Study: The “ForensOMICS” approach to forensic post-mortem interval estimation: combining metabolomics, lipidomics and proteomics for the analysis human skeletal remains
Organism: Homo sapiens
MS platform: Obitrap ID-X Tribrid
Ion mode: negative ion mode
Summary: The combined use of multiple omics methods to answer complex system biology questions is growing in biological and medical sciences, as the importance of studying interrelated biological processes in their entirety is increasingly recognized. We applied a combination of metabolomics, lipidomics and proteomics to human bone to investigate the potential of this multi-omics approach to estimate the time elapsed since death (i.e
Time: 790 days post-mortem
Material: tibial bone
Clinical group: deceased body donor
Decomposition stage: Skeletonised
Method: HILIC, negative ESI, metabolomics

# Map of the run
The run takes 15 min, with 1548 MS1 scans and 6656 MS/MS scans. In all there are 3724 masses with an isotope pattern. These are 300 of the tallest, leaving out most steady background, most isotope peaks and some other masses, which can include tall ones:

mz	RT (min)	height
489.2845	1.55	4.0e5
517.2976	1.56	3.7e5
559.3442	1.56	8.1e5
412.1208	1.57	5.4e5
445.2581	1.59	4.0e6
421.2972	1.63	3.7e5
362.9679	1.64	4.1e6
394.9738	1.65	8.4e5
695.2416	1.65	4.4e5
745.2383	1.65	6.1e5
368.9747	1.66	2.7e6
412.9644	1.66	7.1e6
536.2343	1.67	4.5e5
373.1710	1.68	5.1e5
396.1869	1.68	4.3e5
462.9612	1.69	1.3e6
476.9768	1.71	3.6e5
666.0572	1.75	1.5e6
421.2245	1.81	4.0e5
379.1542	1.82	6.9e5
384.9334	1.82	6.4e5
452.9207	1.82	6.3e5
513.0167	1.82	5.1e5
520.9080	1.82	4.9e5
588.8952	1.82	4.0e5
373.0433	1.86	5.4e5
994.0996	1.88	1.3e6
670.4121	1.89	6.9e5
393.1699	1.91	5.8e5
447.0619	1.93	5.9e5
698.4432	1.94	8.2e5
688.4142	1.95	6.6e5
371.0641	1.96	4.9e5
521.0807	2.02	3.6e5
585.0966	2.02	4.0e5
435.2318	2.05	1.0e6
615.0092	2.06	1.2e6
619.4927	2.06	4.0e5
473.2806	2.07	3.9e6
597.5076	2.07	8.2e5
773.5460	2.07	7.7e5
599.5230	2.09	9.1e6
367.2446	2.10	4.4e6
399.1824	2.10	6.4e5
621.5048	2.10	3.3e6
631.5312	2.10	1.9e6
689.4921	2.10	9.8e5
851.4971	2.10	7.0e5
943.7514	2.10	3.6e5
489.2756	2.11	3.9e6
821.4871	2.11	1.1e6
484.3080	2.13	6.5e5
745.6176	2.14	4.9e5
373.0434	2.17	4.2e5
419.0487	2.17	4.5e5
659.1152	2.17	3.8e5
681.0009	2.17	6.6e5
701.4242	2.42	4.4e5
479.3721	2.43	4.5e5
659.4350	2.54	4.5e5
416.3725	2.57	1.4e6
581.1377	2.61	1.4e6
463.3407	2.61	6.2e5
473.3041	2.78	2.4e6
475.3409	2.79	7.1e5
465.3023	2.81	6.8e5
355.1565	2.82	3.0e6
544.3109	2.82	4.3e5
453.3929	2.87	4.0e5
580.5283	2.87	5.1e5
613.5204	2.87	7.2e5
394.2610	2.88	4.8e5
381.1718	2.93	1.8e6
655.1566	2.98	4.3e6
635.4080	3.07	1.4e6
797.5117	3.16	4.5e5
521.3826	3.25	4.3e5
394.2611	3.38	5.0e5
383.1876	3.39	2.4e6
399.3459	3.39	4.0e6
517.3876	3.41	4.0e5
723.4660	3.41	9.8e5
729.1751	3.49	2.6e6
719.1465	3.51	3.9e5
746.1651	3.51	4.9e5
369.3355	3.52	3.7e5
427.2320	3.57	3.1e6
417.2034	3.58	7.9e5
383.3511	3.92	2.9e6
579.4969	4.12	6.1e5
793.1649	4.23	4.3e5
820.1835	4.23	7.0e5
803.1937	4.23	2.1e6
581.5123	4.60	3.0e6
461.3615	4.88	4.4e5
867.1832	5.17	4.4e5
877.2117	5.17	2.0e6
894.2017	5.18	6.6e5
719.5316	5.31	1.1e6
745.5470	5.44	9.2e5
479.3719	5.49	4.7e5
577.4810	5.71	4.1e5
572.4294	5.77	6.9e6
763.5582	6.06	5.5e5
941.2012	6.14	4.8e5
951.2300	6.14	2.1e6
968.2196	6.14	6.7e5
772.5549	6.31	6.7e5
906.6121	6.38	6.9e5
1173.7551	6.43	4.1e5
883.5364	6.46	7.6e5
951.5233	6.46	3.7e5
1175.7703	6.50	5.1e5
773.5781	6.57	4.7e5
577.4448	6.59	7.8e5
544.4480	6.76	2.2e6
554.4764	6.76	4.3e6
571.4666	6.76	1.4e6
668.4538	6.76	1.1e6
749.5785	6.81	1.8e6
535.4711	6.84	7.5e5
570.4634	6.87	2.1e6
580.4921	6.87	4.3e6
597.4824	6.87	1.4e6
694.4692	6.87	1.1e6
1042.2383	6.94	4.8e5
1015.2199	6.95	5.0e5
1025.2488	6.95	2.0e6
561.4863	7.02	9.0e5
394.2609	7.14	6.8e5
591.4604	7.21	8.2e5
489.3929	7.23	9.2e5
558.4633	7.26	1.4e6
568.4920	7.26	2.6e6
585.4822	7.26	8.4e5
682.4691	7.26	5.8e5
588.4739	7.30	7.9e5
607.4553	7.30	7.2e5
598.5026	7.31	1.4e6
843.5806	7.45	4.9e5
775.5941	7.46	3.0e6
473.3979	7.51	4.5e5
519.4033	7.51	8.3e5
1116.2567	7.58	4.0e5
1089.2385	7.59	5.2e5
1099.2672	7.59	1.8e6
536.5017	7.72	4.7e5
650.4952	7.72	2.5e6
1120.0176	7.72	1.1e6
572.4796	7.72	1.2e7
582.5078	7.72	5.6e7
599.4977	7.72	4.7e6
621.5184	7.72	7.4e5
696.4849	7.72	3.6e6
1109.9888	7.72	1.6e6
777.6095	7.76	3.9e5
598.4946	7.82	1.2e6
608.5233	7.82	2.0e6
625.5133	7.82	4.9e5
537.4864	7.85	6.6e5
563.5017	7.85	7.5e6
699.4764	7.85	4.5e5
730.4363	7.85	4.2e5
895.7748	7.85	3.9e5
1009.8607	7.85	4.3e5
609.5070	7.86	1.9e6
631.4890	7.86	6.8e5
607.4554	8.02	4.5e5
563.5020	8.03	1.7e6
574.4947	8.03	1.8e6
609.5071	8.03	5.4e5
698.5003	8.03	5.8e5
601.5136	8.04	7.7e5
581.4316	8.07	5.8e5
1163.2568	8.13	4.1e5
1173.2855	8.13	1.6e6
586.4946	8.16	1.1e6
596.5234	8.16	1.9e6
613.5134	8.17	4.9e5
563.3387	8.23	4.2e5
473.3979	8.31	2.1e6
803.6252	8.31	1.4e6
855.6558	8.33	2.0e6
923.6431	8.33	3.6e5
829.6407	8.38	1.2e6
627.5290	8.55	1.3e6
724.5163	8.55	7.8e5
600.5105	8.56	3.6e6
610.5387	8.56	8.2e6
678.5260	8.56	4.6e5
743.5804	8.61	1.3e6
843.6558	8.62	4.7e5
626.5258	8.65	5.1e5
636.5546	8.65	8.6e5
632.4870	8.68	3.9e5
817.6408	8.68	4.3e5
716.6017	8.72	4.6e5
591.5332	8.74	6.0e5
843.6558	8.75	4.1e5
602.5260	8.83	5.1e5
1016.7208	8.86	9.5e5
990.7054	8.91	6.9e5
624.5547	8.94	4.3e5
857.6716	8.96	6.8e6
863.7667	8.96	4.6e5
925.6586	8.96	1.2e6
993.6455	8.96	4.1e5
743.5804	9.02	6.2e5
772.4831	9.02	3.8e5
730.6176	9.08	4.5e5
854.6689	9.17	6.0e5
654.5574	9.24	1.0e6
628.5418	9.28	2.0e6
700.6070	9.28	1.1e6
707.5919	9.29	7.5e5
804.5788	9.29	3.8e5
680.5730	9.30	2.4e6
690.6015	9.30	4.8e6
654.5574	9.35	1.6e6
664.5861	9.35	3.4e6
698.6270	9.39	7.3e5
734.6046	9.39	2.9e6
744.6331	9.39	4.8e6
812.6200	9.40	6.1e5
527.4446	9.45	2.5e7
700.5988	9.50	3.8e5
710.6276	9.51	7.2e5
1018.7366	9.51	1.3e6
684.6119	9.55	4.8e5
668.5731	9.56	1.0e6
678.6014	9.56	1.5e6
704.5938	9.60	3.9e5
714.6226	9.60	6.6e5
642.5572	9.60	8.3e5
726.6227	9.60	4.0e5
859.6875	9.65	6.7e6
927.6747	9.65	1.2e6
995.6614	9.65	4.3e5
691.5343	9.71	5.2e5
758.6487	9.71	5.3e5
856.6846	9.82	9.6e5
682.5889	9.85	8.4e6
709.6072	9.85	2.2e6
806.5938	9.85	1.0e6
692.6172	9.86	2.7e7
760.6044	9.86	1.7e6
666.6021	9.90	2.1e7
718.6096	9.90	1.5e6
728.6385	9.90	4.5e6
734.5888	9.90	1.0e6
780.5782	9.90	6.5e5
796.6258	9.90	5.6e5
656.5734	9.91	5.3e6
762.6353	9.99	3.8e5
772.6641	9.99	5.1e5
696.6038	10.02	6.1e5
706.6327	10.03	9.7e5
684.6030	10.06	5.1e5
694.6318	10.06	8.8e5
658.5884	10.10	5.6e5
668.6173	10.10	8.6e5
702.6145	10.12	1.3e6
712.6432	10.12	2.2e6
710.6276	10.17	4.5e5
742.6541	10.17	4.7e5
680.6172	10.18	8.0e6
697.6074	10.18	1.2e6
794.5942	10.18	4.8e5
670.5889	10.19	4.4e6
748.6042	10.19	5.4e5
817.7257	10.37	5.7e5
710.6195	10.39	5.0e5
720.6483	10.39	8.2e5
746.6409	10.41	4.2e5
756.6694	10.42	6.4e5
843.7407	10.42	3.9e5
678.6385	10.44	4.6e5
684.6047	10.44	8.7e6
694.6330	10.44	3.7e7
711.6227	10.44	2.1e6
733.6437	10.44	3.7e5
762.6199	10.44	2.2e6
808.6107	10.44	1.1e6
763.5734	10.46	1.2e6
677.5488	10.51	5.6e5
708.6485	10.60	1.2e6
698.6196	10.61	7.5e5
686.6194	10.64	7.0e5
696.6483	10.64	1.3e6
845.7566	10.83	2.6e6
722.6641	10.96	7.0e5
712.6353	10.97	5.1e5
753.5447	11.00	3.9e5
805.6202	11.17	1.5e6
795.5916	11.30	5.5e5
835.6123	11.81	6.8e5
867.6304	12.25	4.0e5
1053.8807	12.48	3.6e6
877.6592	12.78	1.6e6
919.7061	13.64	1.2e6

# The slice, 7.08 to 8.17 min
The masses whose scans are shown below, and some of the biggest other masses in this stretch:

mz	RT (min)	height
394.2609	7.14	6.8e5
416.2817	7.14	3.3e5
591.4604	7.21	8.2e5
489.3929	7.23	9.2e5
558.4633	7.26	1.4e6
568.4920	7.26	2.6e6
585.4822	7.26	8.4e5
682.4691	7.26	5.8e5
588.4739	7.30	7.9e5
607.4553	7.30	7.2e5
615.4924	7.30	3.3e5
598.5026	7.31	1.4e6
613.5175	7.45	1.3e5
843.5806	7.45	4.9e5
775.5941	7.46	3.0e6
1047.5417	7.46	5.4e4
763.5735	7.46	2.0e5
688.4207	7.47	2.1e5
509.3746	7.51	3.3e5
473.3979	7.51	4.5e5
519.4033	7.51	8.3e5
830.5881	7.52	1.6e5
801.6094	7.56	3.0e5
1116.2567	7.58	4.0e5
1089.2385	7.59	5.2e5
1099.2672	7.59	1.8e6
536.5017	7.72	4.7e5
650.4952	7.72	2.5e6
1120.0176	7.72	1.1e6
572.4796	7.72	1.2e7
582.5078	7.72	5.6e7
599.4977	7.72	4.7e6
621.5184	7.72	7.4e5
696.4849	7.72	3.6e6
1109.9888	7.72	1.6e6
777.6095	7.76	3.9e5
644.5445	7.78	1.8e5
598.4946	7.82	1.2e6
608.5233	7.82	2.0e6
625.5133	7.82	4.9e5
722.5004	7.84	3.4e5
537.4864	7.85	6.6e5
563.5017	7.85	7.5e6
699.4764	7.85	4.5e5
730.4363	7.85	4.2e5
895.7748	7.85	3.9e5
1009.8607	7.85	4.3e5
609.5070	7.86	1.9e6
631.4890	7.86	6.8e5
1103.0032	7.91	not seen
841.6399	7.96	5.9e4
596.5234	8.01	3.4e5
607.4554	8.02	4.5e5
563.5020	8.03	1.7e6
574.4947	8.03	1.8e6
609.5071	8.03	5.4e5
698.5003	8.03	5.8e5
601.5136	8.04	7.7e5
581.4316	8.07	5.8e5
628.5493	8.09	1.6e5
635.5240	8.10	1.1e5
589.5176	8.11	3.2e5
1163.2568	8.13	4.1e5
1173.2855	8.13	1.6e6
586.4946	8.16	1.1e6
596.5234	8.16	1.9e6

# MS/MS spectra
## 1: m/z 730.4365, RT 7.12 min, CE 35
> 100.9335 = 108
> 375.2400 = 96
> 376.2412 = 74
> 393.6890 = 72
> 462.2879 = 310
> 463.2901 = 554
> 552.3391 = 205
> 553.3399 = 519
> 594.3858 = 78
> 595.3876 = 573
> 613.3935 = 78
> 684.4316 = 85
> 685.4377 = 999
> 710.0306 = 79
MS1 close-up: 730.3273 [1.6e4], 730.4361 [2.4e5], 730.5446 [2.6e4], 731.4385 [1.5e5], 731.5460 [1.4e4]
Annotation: Not annotated.

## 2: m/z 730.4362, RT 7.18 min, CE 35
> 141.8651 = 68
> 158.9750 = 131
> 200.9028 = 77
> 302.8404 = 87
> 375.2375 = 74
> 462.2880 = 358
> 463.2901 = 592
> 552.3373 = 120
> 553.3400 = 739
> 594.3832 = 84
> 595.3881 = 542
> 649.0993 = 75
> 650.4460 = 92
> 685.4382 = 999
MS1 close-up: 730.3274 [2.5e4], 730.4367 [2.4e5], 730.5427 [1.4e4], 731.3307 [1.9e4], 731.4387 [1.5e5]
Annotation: Formula candidates: C37H64NO13- 0.28.

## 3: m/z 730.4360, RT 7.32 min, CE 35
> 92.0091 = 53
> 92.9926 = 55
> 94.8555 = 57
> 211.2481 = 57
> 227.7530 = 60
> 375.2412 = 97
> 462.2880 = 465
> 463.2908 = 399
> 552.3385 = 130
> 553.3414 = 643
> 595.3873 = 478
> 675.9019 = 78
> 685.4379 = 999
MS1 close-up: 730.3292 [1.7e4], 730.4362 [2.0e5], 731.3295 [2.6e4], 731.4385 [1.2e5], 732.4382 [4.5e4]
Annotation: Formula candidates: C37H64NO13- 0.21.

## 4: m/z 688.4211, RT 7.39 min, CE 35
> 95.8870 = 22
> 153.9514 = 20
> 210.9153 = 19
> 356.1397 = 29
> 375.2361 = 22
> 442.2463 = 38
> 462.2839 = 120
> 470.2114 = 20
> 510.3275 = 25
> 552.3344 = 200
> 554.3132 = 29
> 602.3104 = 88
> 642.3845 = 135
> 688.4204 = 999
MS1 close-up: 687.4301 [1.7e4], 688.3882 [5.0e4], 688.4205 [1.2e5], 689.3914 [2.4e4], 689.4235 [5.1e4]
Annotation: Formula candidates: C42H58NO7- 0.38.

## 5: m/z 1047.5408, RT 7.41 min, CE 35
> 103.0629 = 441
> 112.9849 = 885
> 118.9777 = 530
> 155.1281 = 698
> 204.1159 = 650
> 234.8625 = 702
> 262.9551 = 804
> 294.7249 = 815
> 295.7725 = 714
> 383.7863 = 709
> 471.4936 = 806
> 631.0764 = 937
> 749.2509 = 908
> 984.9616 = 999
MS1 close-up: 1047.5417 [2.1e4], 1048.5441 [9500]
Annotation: Tentative composition C51H83O22-. Some main peaks are unassigned, so the spectrum may be mixed.

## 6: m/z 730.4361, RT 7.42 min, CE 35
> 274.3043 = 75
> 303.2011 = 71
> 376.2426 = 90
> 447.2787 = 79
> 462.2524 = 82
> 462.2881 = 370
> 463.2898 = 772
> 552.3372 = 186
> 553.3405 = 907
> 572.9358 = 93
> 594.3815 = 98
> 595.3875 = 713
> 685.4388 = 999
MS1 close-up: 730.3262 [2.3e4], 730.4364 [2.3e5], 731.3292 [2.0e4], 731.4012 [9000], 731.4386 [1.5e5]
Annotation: Formula candidates: C37H64NO13- 0.19.

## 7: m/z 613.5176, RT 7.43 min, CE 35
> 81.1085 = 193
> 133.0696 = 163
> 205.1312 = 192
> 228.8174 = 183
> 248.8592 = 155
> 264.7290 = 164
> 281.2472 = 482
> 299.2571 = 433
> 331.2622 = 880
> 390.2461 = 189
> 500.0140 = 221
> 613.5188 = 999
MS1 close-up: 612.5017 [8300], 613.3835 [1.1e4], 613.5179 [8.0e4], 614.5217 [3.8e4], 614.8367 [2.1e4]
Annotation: Tentative composition C40H69O4-.
Possible structures for C40H70O4 [M-H]- (probability): CCCCCC=CCC=CCC=CCC=CCCCCCC(=O)OC(CCCCCCCCCCCCCCC)CC(=O)O 22%; CCC=CCC=CCC=CCC=CCCCCCCCCC(=O)OC(CCCCCCCCC)CCCCCCCC(=O)O 7%; CCCCCC=CCC=CCC=CCC=CCCCCCC(=O)OC(CCCCC)CCCCCCCCCCCC(=O)O 6%; 12-hydroxy stearic acid-C22:4, CCCCCC=CCC=CCC=CCC=CCCCCCC(=O)OC(CCCCCC)CCCCCCCCCCC(=O)O 5%; CCCCCC=CCC=CCC=CCC=CCCCCCC(=O)OC(CCCCCCCCCC)CCCCCCC(=O)O 5%; none of these 55%
Assigned peaks: 281.2472 C18H33O2-; 299.2571 C18H35O3-; 331.2622 C22H35O2-; 613.5188 C40H69O4- precursor

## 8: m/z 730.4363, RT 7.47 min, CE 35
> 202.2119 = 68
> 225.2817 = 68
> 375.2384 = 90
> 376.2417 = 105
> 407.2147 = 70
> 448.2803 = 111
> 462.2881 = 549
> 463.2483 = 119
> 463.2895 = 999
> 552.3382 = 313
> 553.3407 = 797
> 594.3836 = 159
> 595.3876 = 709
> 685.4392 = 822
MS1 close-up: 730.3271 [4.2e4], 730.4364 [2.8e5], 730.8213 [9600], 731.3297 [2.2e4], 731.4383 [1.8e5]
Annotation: Formula candidates: C37H64NO13- 0.34.

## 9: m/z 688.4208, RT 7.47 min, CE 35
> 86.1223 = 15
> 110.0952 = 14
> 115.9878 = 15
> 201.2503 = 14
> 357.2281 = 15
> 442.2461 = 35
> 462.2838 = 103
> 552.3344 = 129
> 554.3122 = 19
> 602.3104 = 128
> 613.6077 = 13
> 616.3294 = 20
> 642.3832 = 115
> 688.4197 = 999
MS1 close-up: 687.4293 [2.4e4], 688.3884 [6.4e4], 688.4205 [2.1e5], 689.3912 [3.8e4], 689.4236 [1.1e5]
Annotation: Formula candidates: C42H58NO7- 0.49.

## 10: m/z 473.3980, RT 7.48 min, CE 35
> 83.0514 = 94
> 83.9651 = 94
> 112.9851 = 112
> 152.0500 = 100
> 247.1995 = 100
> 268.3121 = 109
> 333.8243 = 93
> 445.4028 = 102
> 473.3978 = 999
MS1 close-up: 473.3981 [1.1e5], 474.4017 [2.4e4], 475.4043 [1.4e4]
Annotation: Tentative composition C31H53O3-. Another ion of the same compound would help confirm this.

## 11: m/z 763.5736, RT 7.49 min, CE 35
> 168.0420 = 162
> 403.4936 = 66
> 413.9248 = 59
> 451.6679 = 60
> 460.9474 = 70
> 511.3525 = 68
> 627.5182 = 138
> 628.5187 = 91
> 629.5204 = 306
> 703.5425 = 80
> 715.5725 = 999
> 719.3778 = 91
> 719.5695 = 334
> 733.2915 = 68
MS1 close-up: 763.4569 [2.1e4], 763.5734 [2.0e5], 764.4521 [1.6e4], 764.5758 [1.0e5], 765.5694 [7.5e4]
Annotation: Tentative composition C45H79O9-. Another ion of the same compound would help confirm this.

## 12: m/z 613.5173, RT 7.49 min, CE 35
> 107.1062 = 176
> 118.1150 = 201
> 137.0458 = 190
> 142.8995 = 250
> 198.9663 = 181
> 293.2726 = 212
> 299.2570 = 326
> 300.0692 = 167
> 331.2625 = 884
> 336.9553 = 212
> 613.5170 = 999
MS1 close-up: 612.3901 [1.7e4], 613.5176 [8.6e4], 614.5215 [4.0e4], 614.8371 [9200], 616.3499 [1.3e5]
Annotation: Tentatively 12-hydroxy stearic acid-C22:4, CCCCCC=CCC=CCC=CCC=CCCCCCC(=O)OC(CCCCCC)CCCCCCCCCCC(=O)O or a related isomer (C40H70O4, [M-H]-).

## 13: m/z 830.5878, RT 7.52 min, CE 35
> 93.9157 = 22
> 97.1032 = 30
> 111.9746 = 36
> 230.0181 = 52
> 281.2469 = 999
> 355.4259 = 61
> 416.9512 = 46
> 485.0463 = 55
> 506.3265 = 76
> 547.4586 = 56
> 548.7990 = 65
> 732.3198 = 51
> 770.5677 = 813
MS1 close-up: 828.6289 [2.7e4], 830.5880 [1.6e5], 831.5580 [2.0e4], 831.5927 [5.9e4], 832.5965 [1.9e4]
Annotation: [M+HCOO]- of PC 18:1_18:1, C44H84NO8P (rule-based lipid annotation). Double-bond positions are not determined.
Assigned peaks: 281.2469 C18H33O2-; 770.5677 C43H81NO8P- (loss of C2H4O2)

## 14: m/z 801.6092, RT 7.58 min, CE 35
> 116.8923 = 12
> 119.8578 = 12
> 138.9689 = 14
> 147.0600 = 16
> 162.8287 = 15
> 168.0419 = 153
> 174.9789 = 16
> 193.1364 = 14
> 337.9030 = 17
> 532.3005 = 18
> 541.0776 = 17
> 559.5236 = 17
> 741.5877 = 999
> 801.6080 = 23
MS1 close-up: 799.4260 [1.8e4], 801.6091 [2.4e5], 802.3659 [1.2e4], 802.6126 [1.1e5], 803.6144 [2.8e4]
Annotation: [M+HCOO]- of SM 38:2;O2, C43H85N2O6P (rule-based lipid annotation).
Assigned peaks: 168.0419 C4H11NO4P-; 741.5877 C42H82N2O6P- (loss of C2H4O2); 801.6080 C44H86N2O8P- precursor

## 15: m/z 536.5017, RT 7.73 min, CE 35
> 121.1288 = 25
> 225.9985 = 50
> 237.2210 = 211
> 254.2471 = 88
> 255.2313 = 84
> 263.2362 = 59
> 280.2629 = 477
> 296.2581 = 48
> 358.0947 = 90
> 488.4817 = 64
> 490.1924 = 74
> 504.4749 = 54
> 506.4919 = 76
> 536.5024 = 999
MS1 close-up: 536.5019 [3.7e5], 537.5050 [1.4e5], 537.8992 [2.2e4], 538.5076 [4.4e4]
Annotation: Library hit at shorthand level: Cer 34:1;O2 | C34H67NO3 | [M-H]-.
Assigned peaks: 237.2210 C16H29O-; 254.2471 C16H32NO-; 255.2313 C16H31O2-; 263.2362 C18H31O-; 280.2629 C18H34NO-; 296.2581 C18H34NO2-; 488.4817 C33H62NO- (loss of CH4O2); 504.4749 C33H62NO2- (loss of CH4O); 506.4919 C33H64NO2- (loss of CH2O); 536.5024 C34H66NO3- precursor

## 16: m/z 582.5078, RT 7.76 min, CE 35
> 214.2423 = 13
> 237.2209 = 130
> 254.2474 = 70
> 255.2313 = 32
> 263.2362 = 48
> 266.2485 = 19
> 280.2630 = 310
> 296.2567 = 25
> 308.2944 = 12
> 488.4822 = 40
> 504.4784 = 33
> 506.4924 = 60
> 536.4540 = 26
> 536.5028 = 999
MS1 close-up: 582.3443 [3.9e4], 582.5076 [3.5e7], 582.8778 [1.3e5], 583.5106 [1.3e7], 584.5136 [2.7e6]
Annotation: Elutes with scan 15, and the two masses fit one molecule, C34H67NO3, as [M-H]- there and [M+HCOO]- here. The ion is then C35H68NO5-.
Assigned peaks: 237.2209 C16H29O-; 254.2474 C16H32NO-; 263.2362 C18H31O-; 280.2630 C18H34NO-; 506.4924 C33H64NO2- (loss of C2H4O3); 536.5028 C34H66NO3- (loss of CH2O2)

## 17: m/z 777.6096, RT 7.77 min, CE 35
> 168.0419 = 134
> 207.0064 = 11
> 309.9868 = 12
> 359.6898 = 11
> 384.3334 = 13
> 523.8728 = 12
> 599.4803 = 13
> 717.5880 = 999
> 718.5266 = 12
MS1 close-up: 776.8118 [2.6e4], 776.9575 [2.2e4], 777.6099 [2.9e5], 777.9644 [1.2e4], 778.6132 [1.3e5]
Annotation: [M+HCOO]- of SM 36:0;O2, C41H85N2O6P (rule-based lipid annotation).
Assigned peaks: 168.0419 C4H11NO4P-; 717.5880 C40H82N2O6P- (loss of C2H4O2)

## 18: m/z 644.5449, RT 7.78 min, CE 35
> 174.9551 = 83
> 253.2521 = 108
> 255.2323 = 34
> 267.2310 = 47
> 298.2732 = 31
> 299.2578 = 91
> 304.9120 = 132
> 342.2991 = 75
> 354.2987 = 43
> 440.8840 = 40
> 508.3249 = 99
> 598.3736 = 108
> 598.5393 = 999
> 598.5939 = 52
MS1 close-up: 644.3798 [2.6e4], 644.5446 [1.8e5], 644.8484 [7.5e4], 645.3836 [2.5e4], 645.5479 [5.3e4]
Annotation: Ion formula C37H74NO7-; adduct and structure open.
Assigned peaks: 253.2521 C17H33O-; 267.2310 C17H31O2-; 299.2578 C18H35O3-; 342.2991 C20H40NO3-; 354.2987 C21H40NO3-; 598.5393 C36H72NO5- (loss of CH2O2)

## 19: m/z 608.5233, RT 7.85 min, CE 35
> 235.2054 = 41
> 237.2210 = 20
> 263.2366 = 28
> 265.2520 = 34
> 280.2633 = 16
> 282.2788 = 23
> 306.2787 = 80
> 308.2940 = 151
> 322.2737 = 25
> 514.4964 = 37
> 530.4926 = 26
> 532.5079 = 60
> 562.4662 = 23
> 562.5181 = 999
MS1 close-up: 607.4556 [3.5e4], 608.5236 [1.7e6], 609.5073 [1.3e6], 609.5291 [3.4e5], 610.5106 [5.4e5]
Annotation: Ion formula C37H70NO5-; adduct and structure open.
Assigned peaks: 235.2054 C16H27O-; 306.2787 C20H36NO-; 308.2940 C20H38NO-; 532.5079 C35H66NO2- (loss of C2H4O3); 562.5181 C36H68NO3- (loss of CH2O2)

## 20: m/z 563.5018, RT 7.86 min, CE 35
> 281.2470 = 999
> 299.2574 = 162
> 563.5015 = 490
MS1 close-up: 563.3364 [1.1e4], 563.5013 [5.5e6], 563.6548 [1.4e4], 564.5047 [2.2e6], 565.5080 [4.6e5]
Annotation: Ion formula C36H67O4-; adduct and structure open.
Assigned peaks: 281.2470 C18H33O2-; 299.2574 C18H35O3-; 563.5015 C36H67O4- precursor

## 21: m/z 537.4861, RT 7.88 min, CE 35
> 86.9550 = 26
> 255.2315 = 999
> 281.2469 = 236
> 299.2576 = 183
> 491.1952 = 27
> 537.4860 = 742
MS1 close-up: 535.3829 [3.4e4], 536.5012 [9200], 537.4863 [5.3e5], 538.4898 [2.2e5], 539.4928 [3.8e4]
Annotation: Ion formula C34H65O4-; adduct and structure open.
Assigned peaks: 255.2315 C16H31O2-; 281.2469 C18H33O2-; 299.2576 C18H35O3-; 537.4860 C34H65O4- precursor

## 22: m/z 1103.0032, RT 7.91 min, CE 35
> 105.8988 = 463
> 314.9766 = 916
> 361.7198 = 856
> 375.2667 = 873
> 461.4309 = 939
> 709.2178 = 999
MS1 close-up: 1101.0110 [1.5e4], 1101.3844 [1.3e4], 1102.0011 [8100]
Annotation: Tentative composition C70H133O8-. What was isolated is the M+1 isotope of that ion.

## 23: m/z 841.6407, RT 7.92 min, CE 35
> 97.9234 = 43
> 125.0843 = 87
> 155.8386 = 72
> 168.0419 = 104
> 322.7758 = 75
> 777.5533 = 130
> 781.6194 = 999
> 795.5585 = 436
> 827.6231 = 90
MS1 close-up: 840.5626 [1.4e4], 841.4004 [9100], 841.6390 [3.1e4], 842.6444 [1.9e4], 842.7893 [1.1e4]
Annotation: Ion formula C47H90N2O8P-; adduct and structure open.
Assigned peaks: 168.0419 C4H11NO4P-; 781.6194 C45H86N2O6P- (loss of C2H4O2); 827.6231 C46H88N2O8P- (loss of CH2)

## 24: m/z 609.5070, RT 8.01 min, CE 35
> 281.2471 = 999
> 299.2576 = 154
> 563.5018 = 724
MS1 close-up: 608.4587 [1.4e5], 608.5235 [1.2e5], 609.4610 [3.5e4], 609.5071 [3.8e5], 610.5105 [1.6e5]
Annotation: Ion formula C37H69O6-; adduct and structure open. Likely class: Fatty Acyls.
Assigned peaks: 281.2471 C18H33O2-; 299.2576 C18H35O3-; 563.5018 C36H67O4- (loss of CH2O2)

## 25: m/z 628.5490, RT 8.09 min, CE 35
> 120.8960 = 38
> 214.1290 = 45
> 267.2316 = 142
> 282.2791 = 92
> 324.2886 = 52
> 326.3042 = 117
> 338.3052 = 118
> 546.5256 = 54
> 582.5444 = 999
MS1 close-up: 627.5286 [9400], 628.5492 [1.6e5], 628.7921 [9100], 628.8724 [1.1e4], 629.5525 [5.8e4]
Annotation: Ion formula C37H74NO6-; adduct and structure open. Likely class: Sphingolipids.
Assigned peaks: 267.2316 C17H31O2-; 282.2791 C18H36NO-; 324.2886 C20H38NO2-; 326.3042 C20H40NO2-; 338.3052 C21H40NO2-; 546.5256 C36H68NO2-; 582.5444 C36H72NO4- (loss of CH2O2)

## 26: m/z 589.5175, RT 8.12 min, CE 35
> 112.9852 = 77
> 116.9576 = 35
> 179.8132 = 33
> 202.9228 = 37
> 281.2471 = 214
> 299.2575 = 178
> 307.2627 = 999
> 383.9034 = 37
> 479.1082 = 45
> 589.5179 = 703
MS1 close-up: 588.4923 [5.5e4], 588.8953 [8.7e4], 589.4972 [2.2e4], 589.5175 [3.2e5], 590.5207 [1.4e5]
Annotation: Ion formula C38H69O4-; adduct and structure open.
Assigned peaks: 281.2471 C18H33O2-; 299.2575 C18H35O3-; 307.2627 C20H35O2-; 589.5179 C38H69O4- precursor

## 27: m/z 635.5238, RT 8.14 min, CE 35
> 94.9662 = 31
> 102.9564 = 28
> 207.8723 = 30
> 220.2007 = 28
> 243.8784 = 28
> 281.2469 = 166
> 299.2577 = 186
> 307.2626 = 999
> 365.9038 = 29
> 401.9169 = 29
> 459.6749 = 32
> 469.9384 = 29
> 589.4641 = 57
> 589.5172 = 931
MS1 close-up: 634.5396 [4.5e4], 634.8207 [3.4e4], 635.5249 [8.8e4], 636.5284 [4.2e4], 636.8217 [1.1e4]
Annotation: Tentative composition C39H71O6-. Likely class: Fatty Acyls. Another ion of the same compound would help confirm this.
Assigned peaks: 281.2469 C18H33O2-; 299.2577 C18H35O3-; 307.2626 C20H35O2-; 589.5172 C38H69O4- (loss of CH2O2)

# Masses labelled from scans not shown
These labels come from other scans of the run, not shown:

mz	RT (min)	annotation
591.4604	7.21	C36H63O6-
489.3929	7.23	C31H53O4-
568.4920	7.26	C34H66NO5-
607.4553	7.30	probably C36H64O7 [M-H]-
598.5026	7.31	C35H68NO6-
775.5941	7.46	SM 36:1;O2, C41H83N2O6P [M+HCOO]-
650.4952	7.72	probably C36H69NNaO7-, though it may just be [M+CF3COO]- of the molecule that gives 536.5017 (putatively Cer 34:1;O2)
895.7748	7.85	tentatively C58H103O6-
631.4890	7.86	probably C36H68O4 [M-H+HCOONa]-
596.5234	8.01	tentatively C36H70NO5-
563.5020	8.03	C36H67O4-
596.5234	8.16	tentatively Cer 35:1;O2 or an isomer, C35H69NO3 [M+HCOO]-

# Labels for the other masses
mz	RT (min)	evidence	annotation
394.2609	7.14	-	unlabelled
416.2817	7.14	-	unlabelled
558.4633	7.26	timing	probably [M+Cl]- of the molecule that gives 568.4920 (C33H65NO3)
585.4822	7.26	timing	probably [M+NO3]- of the molecule that gives 568.4920 (C33H65NO3)
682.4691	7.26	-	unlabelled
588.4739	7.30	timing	probably [M+Cl]- of the molecule that gives 598.5026 (C34H67NO4)
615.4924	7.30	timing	probably [M+NO3]- of the molecule that gives 598.5026 (C34H67NO4)
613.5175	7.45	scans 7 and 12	tentatively 12-hydroxy stearic acid-C22:4 or an isomer, C40H70O4 [M-H]-
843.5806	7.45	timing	probably [M+HCOO+HCOONa]- of the molecule that gives 775.5941 (SM 36:1;O2)
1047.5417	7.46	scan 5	tentatively C51H83O22- (the spectrum may be mixed)
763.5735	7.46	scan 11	tentatively C45H79O9-
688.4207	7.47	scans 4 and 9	unlabelled
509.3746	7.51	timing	probably [M+Cl]- of the molecule that gives 473.3979 (tentatively C31H54O3)
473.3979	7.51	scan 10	tentatively C31H53O3-, which with 519.4033 and 509.3746 fits [M-H]- of C31H54O3
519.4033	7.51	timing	probably [M+HCOO]- of the molecule that gives 473.3979 (tentatively C31H54O3)
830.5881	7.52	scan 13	PC 18:1_18:1, C44H84NO8P [M+HCOO]-
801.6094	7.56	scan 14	SM 38:2;O2, C43H85N2O6P [M+HCOO]-
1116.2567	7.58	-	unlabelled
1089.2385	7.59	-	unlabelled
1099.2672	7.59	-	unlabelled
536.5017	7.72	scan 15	putatively Cer 34:1;O2, C34H67NO3 [M-H]-
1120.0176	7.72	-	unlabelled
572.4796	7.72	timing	probably [M+Cl]- of the molecule that gives 536.5017 (putatively Cer 34:1;O2)
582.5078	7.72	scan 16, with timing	probably [M+HCOO]- of the molecule that gives 536.5017 (putatively Cer 34:1;O2)
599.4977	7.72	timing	probably [M+NO3]- of the molecule that gives 536.5017 (putatively Cer 34:1;O2)
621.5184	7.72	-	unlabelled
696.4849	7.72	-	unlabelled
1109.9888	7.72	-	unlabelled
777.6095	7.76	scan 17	SM 36:0;O2, C41H85N2O6P [M+HCOO]-
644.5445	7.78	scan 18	C37H74NO7-
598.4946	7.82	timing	probably [M+Cl]- of the molecule that gives 608.5233 (C36H69NO3)
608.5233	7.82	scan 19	C37H70NO5-, which with 598.4946 and 625.5133 fits [M+HCOO]- of C36H69NO3
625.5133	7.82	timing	probably [M+NO3]- of the molecule that gives 608.5233 (C36H69NO3)
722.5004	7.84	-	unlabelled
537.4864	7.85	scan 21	C34H65O4-
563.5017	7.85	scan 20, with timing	probably [M-H]- of the molecule that gives 631.4890 (C36H68O4)
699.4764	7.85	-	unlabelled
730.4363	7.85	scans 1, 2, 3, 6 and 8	unlabelled
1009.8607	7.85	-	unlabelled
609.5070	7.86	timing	probably [M+HCOO]- of the molecule that gives 631.4890 (C36H68O4)
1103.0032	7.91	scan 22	perhaps an isotope peak of C70H133O8- (not in the survey scan, so doubtful)
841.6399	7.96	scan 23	C47H90N2O8P-
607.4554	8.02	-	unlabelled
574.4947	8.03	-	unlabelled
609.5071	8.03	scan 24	C37H69O6-
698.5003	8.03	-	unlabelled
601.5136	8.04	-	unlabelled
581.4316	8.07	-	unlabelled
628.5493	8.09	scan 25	C37H74NO6-
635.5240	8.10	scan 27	tentatively C39H71O6-
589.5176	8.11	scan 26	C38H69O4-
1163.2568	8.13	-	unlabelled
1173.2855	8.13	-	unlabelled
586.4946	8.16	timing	probably [M+Cl]- of the molecule that gives 596.5234 (tentatively Cer 35:1;O2 or an isomer)

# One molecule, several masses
- At 7.26 min, 3 masses probably come from one molecule, C33H65NO3: 568.4920 [M+HCOO]-, 558.4633 [M+Cl]- and 585.4822 [M+NO3]-.
- At 7.31 min, 3 masses probably come from one molecule, C34H67NO4: 598.5026 [M+HCOO]-, 588.4739 [M+Cl]- and 615.4924 [M+NO3]-.
- At 7.46 min, 2 masses probably come from one molecule, SM 36:1;O2 (C41H83N2O6P): 775.5941 [M+HCOO]- and 843.5806 [M+HCOO+HCOONa]-.
- At 7.51 min, 3 masses probably come from one molecule, C31H54O3: 473.3979 [M-H]-, 519.4033 [M+HCOO]- and 509.3746 [M+Cl]-.
- At 7.72 min, 4 masses probably come from one molecule, putatively Cer 34:1;O2 (C34H67NO3): 536.5017 [M-H]-, 582.5078 [M+HCOO]-, 572.4796 [M+Cl]- and 599.4977 [M+NO3]-.
- At 7.82 min, 3 masses probably come from one molecule, C36H69NO3: 608.5233 [M+HCOO]-, 598.4946 [M+Cl]- and 625.5133 [M+NO3]-.
- At 7.86 min, 3 masses probably come from one molecule, C36H68O4: 631.4890 [M-H+HCOONa]-, 563.5017 [M-H]- and 609.5070 [M+HCOO]-.
- At 8.16 min, 2 masses probably come from one molecule, tentatively Cer 35:1;O2 or an isomer (C35H69NO3): 596.5234 [M+HCOO]- and 586.4946 [M+Cl]-.